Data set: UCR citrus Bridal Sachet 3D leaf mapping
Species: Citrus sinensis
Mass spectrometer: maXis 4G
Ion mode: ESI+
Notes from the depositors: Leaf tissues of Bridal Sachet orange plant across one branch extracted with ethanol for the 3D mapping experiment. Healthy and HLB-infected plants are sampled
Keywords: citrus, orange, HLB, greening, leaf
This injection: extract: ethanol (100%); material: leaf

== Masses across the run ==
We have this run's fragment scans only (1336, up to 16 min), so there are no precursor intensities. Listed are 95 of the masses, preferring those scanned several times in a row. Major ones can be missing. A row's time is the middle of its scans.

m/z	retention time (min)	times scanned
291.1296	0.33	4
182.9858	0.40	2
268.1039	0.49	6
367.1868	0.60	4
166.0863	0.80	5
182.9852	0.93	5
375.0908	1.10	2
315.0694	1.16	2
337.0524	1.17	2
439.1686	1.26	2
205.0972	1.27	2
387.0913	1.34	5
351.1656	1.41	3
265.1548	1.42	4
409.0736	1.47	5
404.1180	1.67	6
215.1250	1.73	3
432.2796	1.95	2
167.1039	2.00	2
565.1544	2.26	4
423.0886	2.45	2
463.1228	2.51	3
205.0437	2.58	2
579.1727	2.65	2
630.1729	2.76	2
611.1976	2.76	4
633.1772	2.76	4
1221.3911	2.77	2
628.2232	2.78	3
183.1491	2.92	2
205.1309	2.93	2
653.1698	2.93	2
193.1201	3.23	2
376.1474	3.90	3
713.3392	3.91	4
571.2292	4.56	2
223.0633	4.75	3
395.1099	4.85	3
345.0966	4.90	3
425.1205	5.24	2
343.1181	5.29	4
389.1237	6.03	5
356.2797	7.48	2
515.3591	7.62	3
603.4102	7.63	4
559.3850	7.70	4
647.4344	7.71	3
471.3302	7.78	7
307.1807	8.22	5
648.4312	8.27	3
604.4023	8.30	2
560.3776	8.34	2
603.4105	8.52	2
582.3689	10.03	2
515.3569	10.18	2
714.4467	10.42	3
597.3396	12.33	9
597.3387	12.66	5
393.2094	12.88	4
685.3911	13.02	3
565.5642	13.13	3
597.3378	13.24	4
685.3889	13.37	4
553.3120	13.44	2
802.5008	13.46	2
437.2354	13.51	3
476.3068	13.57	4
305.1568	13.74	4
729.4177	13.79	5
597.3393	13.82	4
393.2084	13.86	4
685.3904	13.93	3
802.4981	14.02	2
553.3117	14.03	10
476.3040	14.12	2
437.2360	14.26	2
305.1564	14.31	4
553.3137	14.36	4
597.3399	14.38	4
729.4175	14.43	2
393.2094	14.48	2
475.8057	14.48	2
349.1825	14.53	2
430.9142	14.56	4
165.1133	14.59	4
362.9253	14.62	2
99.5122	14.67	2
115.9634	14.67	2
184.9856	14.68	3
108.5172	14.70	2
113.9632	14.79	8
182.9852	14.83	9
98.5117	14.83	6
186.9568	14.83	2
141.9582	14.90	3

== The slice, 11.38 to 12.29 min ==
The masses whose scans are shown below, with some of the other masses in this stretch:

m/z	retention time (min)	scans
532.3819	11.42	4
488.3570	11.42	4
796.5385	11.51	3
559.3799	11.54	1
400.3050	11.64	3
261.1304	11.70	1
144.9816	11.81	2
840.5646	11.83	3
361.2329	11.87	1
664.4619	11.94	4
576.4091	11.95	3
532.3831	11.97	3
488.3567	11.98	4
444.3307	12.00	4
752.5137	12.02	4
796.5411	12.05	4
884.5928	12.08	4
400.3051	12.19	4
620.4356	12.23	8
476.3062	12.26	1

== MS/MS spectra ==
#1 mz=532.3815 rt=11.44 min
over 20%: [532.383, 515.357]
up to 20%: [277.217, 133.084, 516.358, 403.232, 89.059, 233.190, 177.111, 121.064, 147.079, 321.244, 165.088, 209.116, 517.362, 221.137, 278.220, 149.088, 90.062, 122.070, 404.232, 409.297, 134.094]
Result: [M+NH4]+ of C28H50O8, probably CC(C)(C)CC(C)(C)c1ccc(OCCOCCOCCOCCOCCOCCOCCO)cc1. Estimated probability 0.76. Class: Benzene and substituted derivatives.
Ranked candidates for C28H50O8 [M+NH4]+: CC(C)(C)CC(C)(C)c1ccc(OCCOCCOCCOCCOCCOCCOCCO)cc1, p=0.76; CCCCCC(C)(C)c1ccc(OCCOCCOCCOCCOCCOCCOCCO)cc1, p=0.04; something else, p=0.20
Assigned peaks: m/z 121.064 C8H9O+; m/z 147.079 C10H11O+; m/z 209.116 C12H17O3+; m/z 277.217 C18H29O2+ (piece *CCOCCOc1ccc(C(C)(C)CC(C)(C)C)cc1); m/z 403.232 C20H35O8+ (piece *c1ccc(OCCOCCOCCOCCOCCOCCOCCO)cc1); m/z 515.357 C28H51O8+ (NH3 lost)

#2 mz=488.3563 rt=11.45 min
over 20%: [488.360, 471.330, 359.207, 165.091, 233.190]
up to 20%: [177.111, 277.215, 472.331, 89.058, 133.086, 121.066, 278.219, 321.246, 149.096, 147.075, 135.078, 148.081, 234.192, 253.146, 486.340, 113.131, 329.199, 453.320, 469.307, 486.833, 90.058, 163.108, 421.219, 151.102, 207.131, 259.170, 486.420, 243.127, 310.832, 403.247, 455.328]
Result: [M+NH4]+ of C26H46O7, probably CC(C)(C)CC(C)(C)c1ccc(OCCOCCOCCOCCOCCOCCO)cc1. Estimated probability 0.75. Class: Benzene and substituted derivatives.
Ranked candidates for C26H46O7 [M+NH4]+: CC(C)(C)CC(C)(C)c1ccc(OCCOCCOCCOCCOCCOCCO)cc1, p=0.75; something else, p=0.25
Assigned peaks: m/z 121.066 C8H9O+; m/z 149.096 C10H13O+; m/z 165.091 C10H13O2+; m/z 359.207 C18H31O7+ (piece *c1ccc(OCCOCCOCCOCCOCCOCCO)cc1); m/z 471.330 C26H47O7+ (NH3 lost); m/z 488.360 C26H50NO7+ precursor

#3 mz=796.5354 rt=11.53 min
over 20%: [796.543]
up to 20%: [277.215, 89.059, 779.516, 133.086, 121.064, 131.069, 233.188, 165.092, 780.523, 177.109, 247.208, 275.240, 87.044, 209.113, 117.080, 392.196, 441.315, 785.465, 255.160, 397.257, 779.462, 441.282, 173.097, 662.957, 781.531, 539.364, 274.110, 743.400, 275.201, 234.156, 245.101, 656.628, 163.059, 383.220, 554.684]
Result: [M+NH4]+ of C40H74O14; a weak lead is Triton X-100.13, CC(C)(C)CC(C)(C)c1ccc(OCCOCCOCCOCCOCCOCCOCCOCCOCCOCCOCCOCCOCCO)cc1 or something close to it. A better scan would help confirm this. Estimated probability 0.51.
Ranked candidates for C40H74O14 [M+NH4]+: Triton X-100.13, CC(C)(C)CC(C)(C)c1ccc(OCCOCCOCCOCCOCCOCCOCCOCCOCCOCCOCCOCCOCCO)cc1, p=0.30; CCCCCCCCc1ccc(OCCOCCOCCOCCOCCOCCOCCOCCOCCOCCOCCOCCOCCO)cc1, p=0.12; something else, p=0.58
Assigned peaks: m/z 87.044 C4H7O2+; m/z 89.059 C4H9O2+; m/z 121.064 C8H9O+; m/z 131.069 C6H11O3+; m/z 133.086 C6H13O3+; m/z 163.059 C6H11O5+; m/z 245.101 C11H17O6+; m/z 255.160 C14H23O4+; m/z 274.110 C8H20NO9+; m/z 275.201 C18H27O2+; m/z 277.215 C18H29O2+; m/z 383.220 C24H31O4+; m/z 397.257 C22H37O6+; m/z 441.315 C25H45O6+; m/z 779.516 C40H75O14+ (NH3 lost); m/z 796.543 C40H78NO14+ precursor

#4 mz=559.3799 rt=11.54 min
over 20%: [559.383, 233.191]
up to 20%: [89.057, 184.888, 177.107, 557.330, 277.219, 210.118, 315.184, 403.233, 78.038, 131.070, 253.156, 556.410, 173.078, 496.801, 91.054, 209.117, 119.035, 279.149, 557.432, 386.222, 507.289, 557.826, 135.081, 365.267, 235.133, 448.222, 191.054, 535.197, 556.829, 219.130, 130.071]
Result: Best ion formula, uncertain: C30H55O9+. A better scan would help confirm this.

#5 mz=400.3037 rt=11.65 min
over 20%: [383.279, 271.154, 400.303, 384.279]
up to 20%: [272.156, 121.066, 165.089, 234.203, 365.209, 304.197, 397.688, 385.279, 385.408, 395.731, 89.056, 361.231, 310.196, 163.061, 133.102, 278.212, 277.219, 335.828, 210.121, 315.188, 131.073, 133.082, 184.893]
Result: Ion formula C22H42NO5+; adduct and structure open. A better scan would help confirm this. Estimated probability 0.91.
Assigned peaks: m/z 121.066 C8H9O+; m/z 165.089 C10H13O2+; m/z 271.154 C14H23O5+ (C8H19N lost); m/z 383.279 C22H39O5+ (NH3 lost); m/z 400.303 C22H42NO5+ precursor

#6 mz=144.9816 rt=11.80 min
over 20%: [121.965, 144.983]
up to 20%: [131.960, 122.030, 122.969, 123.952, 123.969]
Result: Reads as inorganic or metal-containing ion. Estimated probability 0.80.

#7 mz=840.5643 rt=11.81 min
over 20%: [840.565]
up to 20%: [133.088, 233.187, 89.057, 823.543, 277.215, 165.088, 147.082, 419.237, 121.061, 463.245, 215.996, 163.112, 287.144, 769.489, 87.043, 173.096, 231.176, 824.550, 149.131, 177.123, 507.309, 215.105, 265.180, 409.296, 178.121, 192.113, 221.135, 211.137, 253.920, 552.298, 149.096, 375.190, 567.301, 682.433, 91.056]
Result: Best ion formula, uncertain: C42H82NO15+. A better scan would help confirm this. Estimated probability 0.80.
Ranked candidates for C42H78O15 [M+NH4]+: CCCCCCCCc1ccc(OCCOCCOCCOCCOCCOCCOCCOCCOCCOCCOCCOCCOCCOCCO)cc1, p=0.10; Triton X-100.14, CC(C)(C)CC(C)(C)c1ccc(OCCOCCOCCOCCOCCOCCOCCOCCOCCOCCOCCOCCOCCOCCO)cc1, p=0.05; something else, p=0.85
Assigned peaks: m/z 87.043 C4H7O2+; m/z 149.096 C10H13O+; m/z 149.131 C11H17+; m/z 163.112 C11H15O+; m/z 173.096 C12H13O+; m/z 178.121 C11H16NO+; m/z 215.105 C14H15O2+; m/z 265.180 C16H25O3+; m/z 277.215 C18H29O2+; m/z 287.144 C21H19O+; m/z 419.237 C31H31O+; m/z 552.298 C25H46NO12+; m/z 567.301 C26H47O13+; m/z 682.433 C33H64NO13+ (C9H18O2 lost); m/z 769.489 C38H73O15+ (C4H9N lost); m/z 823.543 C42H79O15+ (NH3 lost); m/z 840.565 C42H82NO15+ precursor

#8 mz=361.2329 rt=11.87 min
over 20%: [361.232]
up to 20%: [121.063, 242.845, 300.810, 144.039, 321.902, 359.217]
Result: Ion formula C20H34NaO4+; adduct and structure open. Another ion of the same compound would help confirm this.

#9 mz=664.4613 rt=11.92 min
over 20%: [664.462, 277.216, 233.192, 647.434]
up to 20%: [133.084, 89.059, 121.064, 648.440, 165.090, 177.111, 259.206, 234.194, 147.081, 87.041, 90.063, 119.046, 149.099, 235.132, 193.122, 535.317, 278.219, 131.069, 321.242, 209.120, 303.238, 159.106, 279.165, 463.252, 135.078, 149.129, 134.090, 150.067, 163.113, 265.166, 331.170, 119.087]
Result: [M+NH4]+ of C34H62O11; best candidate, uncertain: Oxtoxynol-10, CC(C)(C)CC(C)(C)c1ccc(OCCOCCOCCOCCOCCOCCOCCOCCOCCOCCO)cc1. Estimated probability 0.58. Class: Benzene and substituted derivatives.
Ranked candidates for C34H62O11 [M+NH4]+: Oxtoxynol-10, CC(C)(C)CC(C)(C)c1ccc(OCCOCCOCCOCCOCCOCCOCCOCCOCCOCCO)cc1, p=0.58; CCCCCCCCc1ccc(OCCOCCOCCOCCOCCOCCOCCOCCOCCOCCO)cc1, p=0.10; CCCCCC(C)(C)c1ccc(OCCOCCOCCOCCOCCOCCOCCOCCOCCOCCO)cc1, p=0.04; something else, p=0.28
Assigned peaks: m/z 89.059 C4H9O2+; m/z 119.087 C9H11+; m/z 121.064 C8H9O+; m/z 131.069 C6H11O3+; m/z 133.084 C6H13O3+; m/z 147.081 C10H11O+; m/z 165.090 C10H13O2+; m/z 177.111 C8H17O4+; m/z 193.122 C12H17O2+; m/z 235.132 C14H19O3+; m/z 259.206 C18H27O+; m/z 277.216 C18H29O2+; m/z 321.242 C20H33O3+; m/z 331.170 C23H23O2+; m/z 463.252 C22H39O10+; m/z 647.434 C34H63O11+ (NH3 lost); m/z 664.462 C34H66NO11+ precursor

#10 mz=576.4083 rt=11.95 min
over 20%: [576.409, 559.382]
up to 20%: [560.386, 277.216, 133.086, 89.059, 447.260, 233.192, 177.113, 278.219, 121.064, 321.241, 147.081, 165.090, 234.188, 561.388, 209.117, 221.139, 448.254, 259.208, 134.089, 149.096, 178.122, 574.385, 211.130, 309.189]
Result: [M+NH4]+ of C30H54O9, probably Anapoe-X-114, CC(C)(C)CC(C)(C)c1ccc(OCCOCCOCCOCCOCCOCCOCCOCCO)cc1. Estimated probability 0.75. Class: Benzene and substituted derivatives.
Ranked candidates for C30H54O9 [M+NH4]+: Anapoe-X-114, CC(C)(C)CC(C)(C)c1ccc(OCCOCCOCCOCCOCCOCCOCCOCCO)cc1, p=0.75; CCCCCCCCc1ccc(OCCOCCOCCOCCOCCOCCOCCOCCO)cc1, p=0.04; something else, p=0.21
Assigned peaks: m/z 89.059 C4H9O2+ (piece *CCOCCO); m/z 121.064 C8H9O+; m/z 133.086 C6H13O3+ (piece *CCOCCOCCO); m/z 147.081 C10H11O+; m/z 165.090 C10H13O2+; m/z 177.113 C8H17O4+ (piece *CCOCCOCCOCCO); m/z 209.117 C12H17O3+; m/z 221.139 C10H21O5+ (piece *CCOCCOCCOCCOCCO); m/z 277.216 C18H29O2+ (piece *CCOCCOc1ccc(C(C)(C)CC(C)(C)C)cc1); m/z 447.260 C22H39O9+ (piece *c1ccc(OCCOCCOCCOCCOCCOCCOCCOCCO)cc1); m/z 559.382 C30H55O9+ (NH3 lost); m/z 576.409 C30H58NO9+ precursor

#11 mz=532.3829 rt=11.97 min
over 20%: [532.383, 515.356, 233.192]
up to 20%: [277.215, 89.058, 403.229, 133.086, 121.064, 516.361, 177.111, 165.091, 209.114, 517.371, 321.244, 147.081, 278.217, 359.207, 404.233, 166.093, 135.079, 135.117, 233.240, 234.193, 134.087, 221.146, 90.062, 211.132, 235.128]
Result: [M+NH4]+ of C28H50O8, probably CC(C)(C)CC(C)(C)c1ccc(OCCOCCOCCOCCOCCOCCOCCO)cc1. Estimated probability 0.75. Class: Benzene and substituted derivatives.
Ranked candidates for C28H50O8 [M+NH4]+: CC(C)(C)CC(C)(C)c1ccc(OCCOCCOCCOCCOCCOCCOCCO)cc1, p=0.75; CCCCCC(C)(C)c1ccc(OCCOCCOCCOCCOCCOCCOCCO)cc1, p=0.04; something else, p=0.21
Assigned peaks: m/z 121.064 C8H9O+; m/z 147.081 C10H11O+; m/z 165.091 C10H13O2+; m/z 277.215 C18H29O2+ (piece *CCOCCOc1ccc(C(C)(C)CC(C)(C)C)cc1); m/z 403.229 C20H35O8+ (piece *c1ccc(OCCOCCOCCOCCOCCOCCOCCO)cc1); m/z 515.356 C28H51O8+ (NH3 lost); m/z 532.383 C28H54NO8+ precursor

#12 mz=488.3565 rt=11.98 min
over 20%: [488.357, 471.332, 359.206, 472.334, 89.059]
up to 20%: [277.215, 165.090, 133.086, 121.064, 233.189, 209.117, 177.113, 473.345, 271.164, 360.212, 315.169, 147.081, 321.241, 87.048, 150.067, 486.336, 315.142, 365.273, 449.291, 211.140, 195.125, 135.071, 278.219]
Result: [M+NH4]+ of C26H46O7, probably CC(C)(C)CC(C)(C)c1ccc(OCCOCCOCCOCCOCCOCCO)cc1. Estimated probability 0.75. Class: Benzene and substituted derivatives.
Ranked candidates for C26H46O7 [M+NH4]+: CC(C)(C)CC(C)(C)c1ccc(OCCOCCOCCOCCOCCOCCO)cc1, p=0.75; something else, p=0.25
Assigned peaks: m/z 121.064 C8H9O+; m/z 165.090 C10H13O2+; m/z 209.117 C12H17O3+; m/z 359.206 C18H31O7+ (piece *c1ccc(OCCOCCOCCOCCOCCOCCO)cc1); m/z 471.332 C26H47O7+ (NH3 lost); m/z 488.357 C26H50NO7+ precursor

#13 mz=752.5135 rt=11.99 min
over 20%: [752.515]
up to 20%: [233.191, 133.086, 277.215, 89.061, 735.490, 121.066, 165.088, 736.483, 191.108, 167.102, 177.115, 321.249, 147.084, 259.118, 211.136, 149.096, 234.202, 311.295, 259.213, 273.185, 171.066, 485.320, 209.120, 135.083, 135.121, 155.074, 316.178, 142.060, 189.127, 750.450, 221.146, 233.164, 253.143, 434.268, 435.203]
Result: Best ion formula, uncertain: C38H74NO13+. Estimated probability 0.62.
Ranked candidates for C38H70O13 [M+NH4]+: CCCCCCCCc1ccc(OCCOCCOCCOCCOCCOCCOCCOCCOCCOCCOCCOCCO)cc1, p=0.10; something else, p=0.90
Assigned peaks: m/z 121.066 C8H9O+; m/z 133.086 C6H13O3+; m/z 149.096 C10H13O+; m/z 171.066 C8H11O4+; m/z 189.127 C13H17O+; m/z 253.143 C14H21O4+; m/z 259.118 C12H19O6+; m/z 273.185 C18H25O2+; m/z 277.215 C18H29O2+; m/z 311.295 C20H39O2+; m/z 435.203 C16H35O13+; m/z 735.490 C38H71O13+ (NH3 lost); m/z 736.483 C37H70NO13+ (CH4 lost); m/z 752.515 C38H74NO13+ precursor

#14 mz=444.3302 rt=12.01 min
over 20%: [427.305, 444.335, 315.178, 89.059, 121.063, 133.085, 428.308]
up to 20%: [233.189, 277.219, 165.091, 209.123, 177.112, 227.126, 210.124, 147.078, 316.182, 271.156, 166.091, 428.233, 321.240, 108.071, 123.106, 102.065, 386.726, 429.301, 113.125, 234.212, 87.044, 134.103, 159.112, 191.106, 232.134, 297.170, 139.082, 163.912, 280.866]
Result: [M+NH4]+ of C24H42O6, probably CC(C)(C)CC(C)(C)c1ccc(OCCOCCOCCOCCOCCO)cc1. Estimated probability 0.72. Class: Benzene and substituted derivatives. A better scan would help confirm this.
Ranked candidates for C24H42O6 [M+NH4]+: CC(C)(C)CC(C)(C)c1ccc(OCCOCCOCCOCCOCCO)cc1, p=0.72; something else, p=0.28
Assigned peaks: m/z 165.091 C10H13O2+; m/z 227.126 C12H19O4+; m/z 315.178 C16H27O6+ (piece *c1ccc(OCCOCCOCCOCCOCCO)cc1); m/z 427.305 C24H43O6+ (NH3 lost); m/z 444.335 C24H46NO6+ precursor

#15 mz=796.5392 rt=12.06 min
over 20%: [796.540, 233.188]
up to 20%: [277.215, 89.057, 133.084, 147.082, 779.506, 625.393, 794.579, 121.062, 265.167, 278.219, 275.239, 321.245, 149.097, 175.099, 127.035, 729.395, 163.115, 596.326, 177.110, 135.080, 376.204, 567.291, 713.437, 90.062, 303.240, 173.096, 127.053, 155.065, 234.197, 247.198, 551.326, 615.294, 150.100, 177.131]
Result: [M+NH4]+ of C40H74O14; a weak lead is Triton X-100.13, CC(C)(C)CC(C)(C)c1ccc(OCCOCCOCCOCCOCCOCCOCCOCCOCCOCCOCCOCCOCCO)cc1 or something close to it. A better scan would help confirm this. Estimated probability 0.51.
Ranked candidates for C40H74O14 [M+NH4]+: Triton X-100.13, CC(C)(C)CC(C)(C)c1ccc(OCCOCCOCCOCCOCCOCCOCCOCCOCCOCCOCCOCCOCCO)cc1, p=0.30; CCCCCCCCc1ccc(OCCOCCOCCOCCOCCOCCOCCOCCOCCOCCOCCOCCOCCO)cc1, p=0.12; something else, p=0.58
Assigned peaks: m/z 127.053 C10H7+; m/z 133.084 C6H13O3+; m/z 135.080 C9H11O+; m/z 149.097 C10H13O+; m/z 173.096 C12H13O+; m/z 177.110 C8H17O4+; m/z 277.215 C18H29O2+; m/z 376.204 C28H26N+; m/z 596.326 C27H50NO13+; m/z 779.506 C40H75O14+ (NH3 lost); m/z 796.540 C40H78NO14+ precursor

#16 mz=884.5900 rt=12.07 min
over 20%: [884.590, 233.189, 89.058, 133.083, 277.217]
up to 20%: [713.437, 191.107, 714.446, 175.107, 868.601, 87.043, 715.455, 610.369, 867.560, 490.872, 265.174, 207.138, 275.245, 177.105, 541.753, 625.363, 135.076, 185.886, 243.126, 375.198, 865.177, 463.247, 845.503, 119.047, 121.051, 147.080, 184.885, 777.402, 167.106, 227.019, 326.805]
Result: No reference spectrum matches. No confident formula. Precursor loses NH3 to 867.560. Small ions: 87.043 C4H7O2+.

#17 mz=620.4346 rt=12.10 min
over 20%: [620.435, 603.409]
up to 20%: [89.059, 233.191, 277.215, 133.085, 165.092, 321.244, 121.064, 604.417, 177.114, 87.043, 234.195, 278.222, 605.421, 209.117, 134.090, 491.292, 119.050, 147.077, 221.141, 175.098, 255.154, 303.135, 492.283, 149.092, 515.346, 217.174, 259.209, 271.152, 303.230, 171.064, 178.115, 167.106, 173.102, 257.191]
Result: [M+NH4]+ of C32H58O10; best candidate, uncertain: Igepal CA, CC(C)(C)CC(C)(C)c1ccc(OCCOCCOCCOCCOCCOCCOCCOCCOCCO)cc1. Estimated probability 0.58. Class: Benzene and substituted derivatives.
Ranked candidates for C32H58O10 [M+NH4]+: Igepal CA, CC(C)(C)CC(C)(C)c1ccc(OCCOCCOCCOCCOCCOCCOCCOCCOCCO)cc1, p=0.58; CCCCCCCCc1ccc(OCCOCCOCCOCCOCCOCCOCCOCCOCCO)cc1, p=0.13; something else, p=0.29
Assigned peaks: m/z 87.043 C4H7O2+; m/z 89.059 C4H9O2+; m/z 119.050 C8H7O+; m/z 121.064 C8H9O+; m/z 133.085 C6H13O3+; m/z 165.092 C10H13O2+; m/z 209.117 C12H17O3+; m/z 277.215 C18H29O2+; m/z 303.135 C21H19O2+; m/z 603.409 C32H59O10+ (NH3 lost); m/z 620.435 C32H62NO10+ precursor

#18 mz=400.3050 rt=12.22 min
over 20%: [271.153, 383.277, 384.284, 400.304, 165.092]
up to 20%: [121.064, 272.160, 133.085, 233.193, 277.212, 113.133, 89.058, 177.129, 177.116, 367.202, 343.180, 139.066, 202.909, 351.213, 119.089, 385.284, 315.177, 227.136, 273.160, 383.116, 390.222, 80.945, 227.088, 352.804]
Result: [M+NH4]+ of C22H38O5; best candidate, uncertain: Triton X-45(n=4), CC(C)(C)CC(C)(C)c1ccc(OCCOCCOCCOCCO)cc1. Estimated probability 0.69. Class: Benzene and substituted derivatives.
Ranked candidates for C22H38O5 [M+NH4]+: Triton X-45(n=4), CC(C)(C)CC(C)(C)c1ccc(OCCOCCOCCOCCO)cc1, p=0.69; something else, p=0.31
Assigned peaks: m/z 113.133 C8H17+; m/z 121.064 C8H9O+; m/z 271.153 C14H23O5+ (C8H19N lost); m/z 383.277 C22H39O5+ (NH3 lost); m/z 400.304 C22H42NO5+ precursor

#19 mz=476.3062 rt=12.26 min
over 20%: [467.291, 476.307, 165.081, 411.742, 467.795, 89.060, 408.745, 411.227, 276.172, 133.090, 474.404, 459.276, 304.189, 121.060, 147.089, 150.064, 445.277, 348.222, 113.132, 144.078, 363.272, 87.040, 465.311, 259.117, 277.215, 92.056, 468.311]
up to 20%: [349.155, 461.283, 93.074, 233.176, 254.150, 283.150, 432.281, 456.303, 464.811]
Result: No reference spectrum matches. No confident formula. Precursor loses NH3 to 459.276. Small ions: 113.132 C8H17+, 89.060 C4H9O2+. Possible markers: 89.060 (polyethylene glycol unit).

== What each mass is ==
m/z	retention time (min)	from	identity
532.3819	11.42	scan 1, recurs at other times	likely CC(C)(C)CC(C)(C)c1ccc(OCCOCCOCCOCCOCCOCCOCCO)cc1, C28H50O8 [M+NH4]+, usually a lab contaminant (perhaps background, or a peak's tail)
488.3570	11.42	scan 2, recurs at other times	likely CC(C)(C)CC(C)(C)c1ccc(OCCOCCOCCOCCOCCOCCO)cc1, C26H46O7 [M+NH4]+, usually a lab contaminant (perhaps background, or a peak's tail)
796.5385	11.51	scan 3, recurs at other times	tentatively Triton X-100.13 or an isomer, C40H74O14 [M+NH4]+, usually a lab contaminant (perhaps background, or a peak's tail)
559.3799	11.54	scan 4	tentatively C30H55O9+
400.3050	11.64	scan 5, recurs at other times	probably C22H42NO5+ (perhaps background, or a peak's tail)
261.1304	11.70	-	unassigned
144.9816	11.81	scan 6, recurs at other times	probably an inorganic or metal-containing ion (perhaps background, or a peak's tail)
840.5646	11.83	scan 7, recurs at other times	tentatively C42H82NO15+ (perhaps background, or a peak's tail)
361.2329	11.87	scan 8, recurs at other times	probably C20H34NaO4+ (perhaps background, or a peak's tail)
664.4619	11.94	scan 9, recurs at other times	tentatively Oxtoxynol-10, C34H62O11 [M+NH4]+, usually a lab contaminant (perhaps background, or a peak's tail)
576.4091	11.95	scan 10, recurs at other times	likely Anapoe-X-114, C30H54O9 [M+NH4]+, usually a lab contaminant (perhaps background, or a peak's tail)
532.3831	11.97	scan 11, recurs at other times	likely CC(C)(C)CC(C)(C)c1ccc(OCCOCCOCCOCCOCCOCCOCCO)cc1, C28H50O8 [M+NH4]+, usually a lab contaminant (perhaps background, or a peak's tail)
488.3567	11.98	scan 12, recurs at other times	likely CC(C)(C)CC(C)(C)c1ccc(OCCOCCOCCOCCOCCOCCO)cc1, C26H46O7 [M+NH4]+, usually a lab contaminant (perhaps background, or a peak's tail)
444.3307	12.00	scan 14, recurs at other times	likely CC(C)(C)CC(C)(C)c1ccc(OCCOCCOCCOCCOCCO)cc1, C24H42O6 [M+NH4]+, usually a lab contaminant (perhaps background, or a peak's tail)
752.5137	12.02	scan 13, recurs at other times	tentatively C38H74NO13+ (perhaps background, or a peak's tail)
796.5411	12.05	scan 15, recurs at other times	tentatively Triton X-100.13 or an isomer, C40H74O14 [M+NH4]+, usually a lab contaminant (perhaps background, or a peak's tail)
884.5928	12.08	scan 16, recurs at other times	unassigned (perhaps background, or a peak's tail)
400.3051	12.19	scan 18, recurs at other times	tentatively Triton X-45(n=4), C22H38O5 [M+NH4]+, usually a lab contaminant (perhaps background, or a peak's tail)
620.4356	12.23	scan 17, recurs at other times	tentatively Igepal CA, C32H58O10 [M+NH4]+, usually a lab contaminant (perhaps background, or a peak's tail)
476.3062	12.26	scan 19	unassigned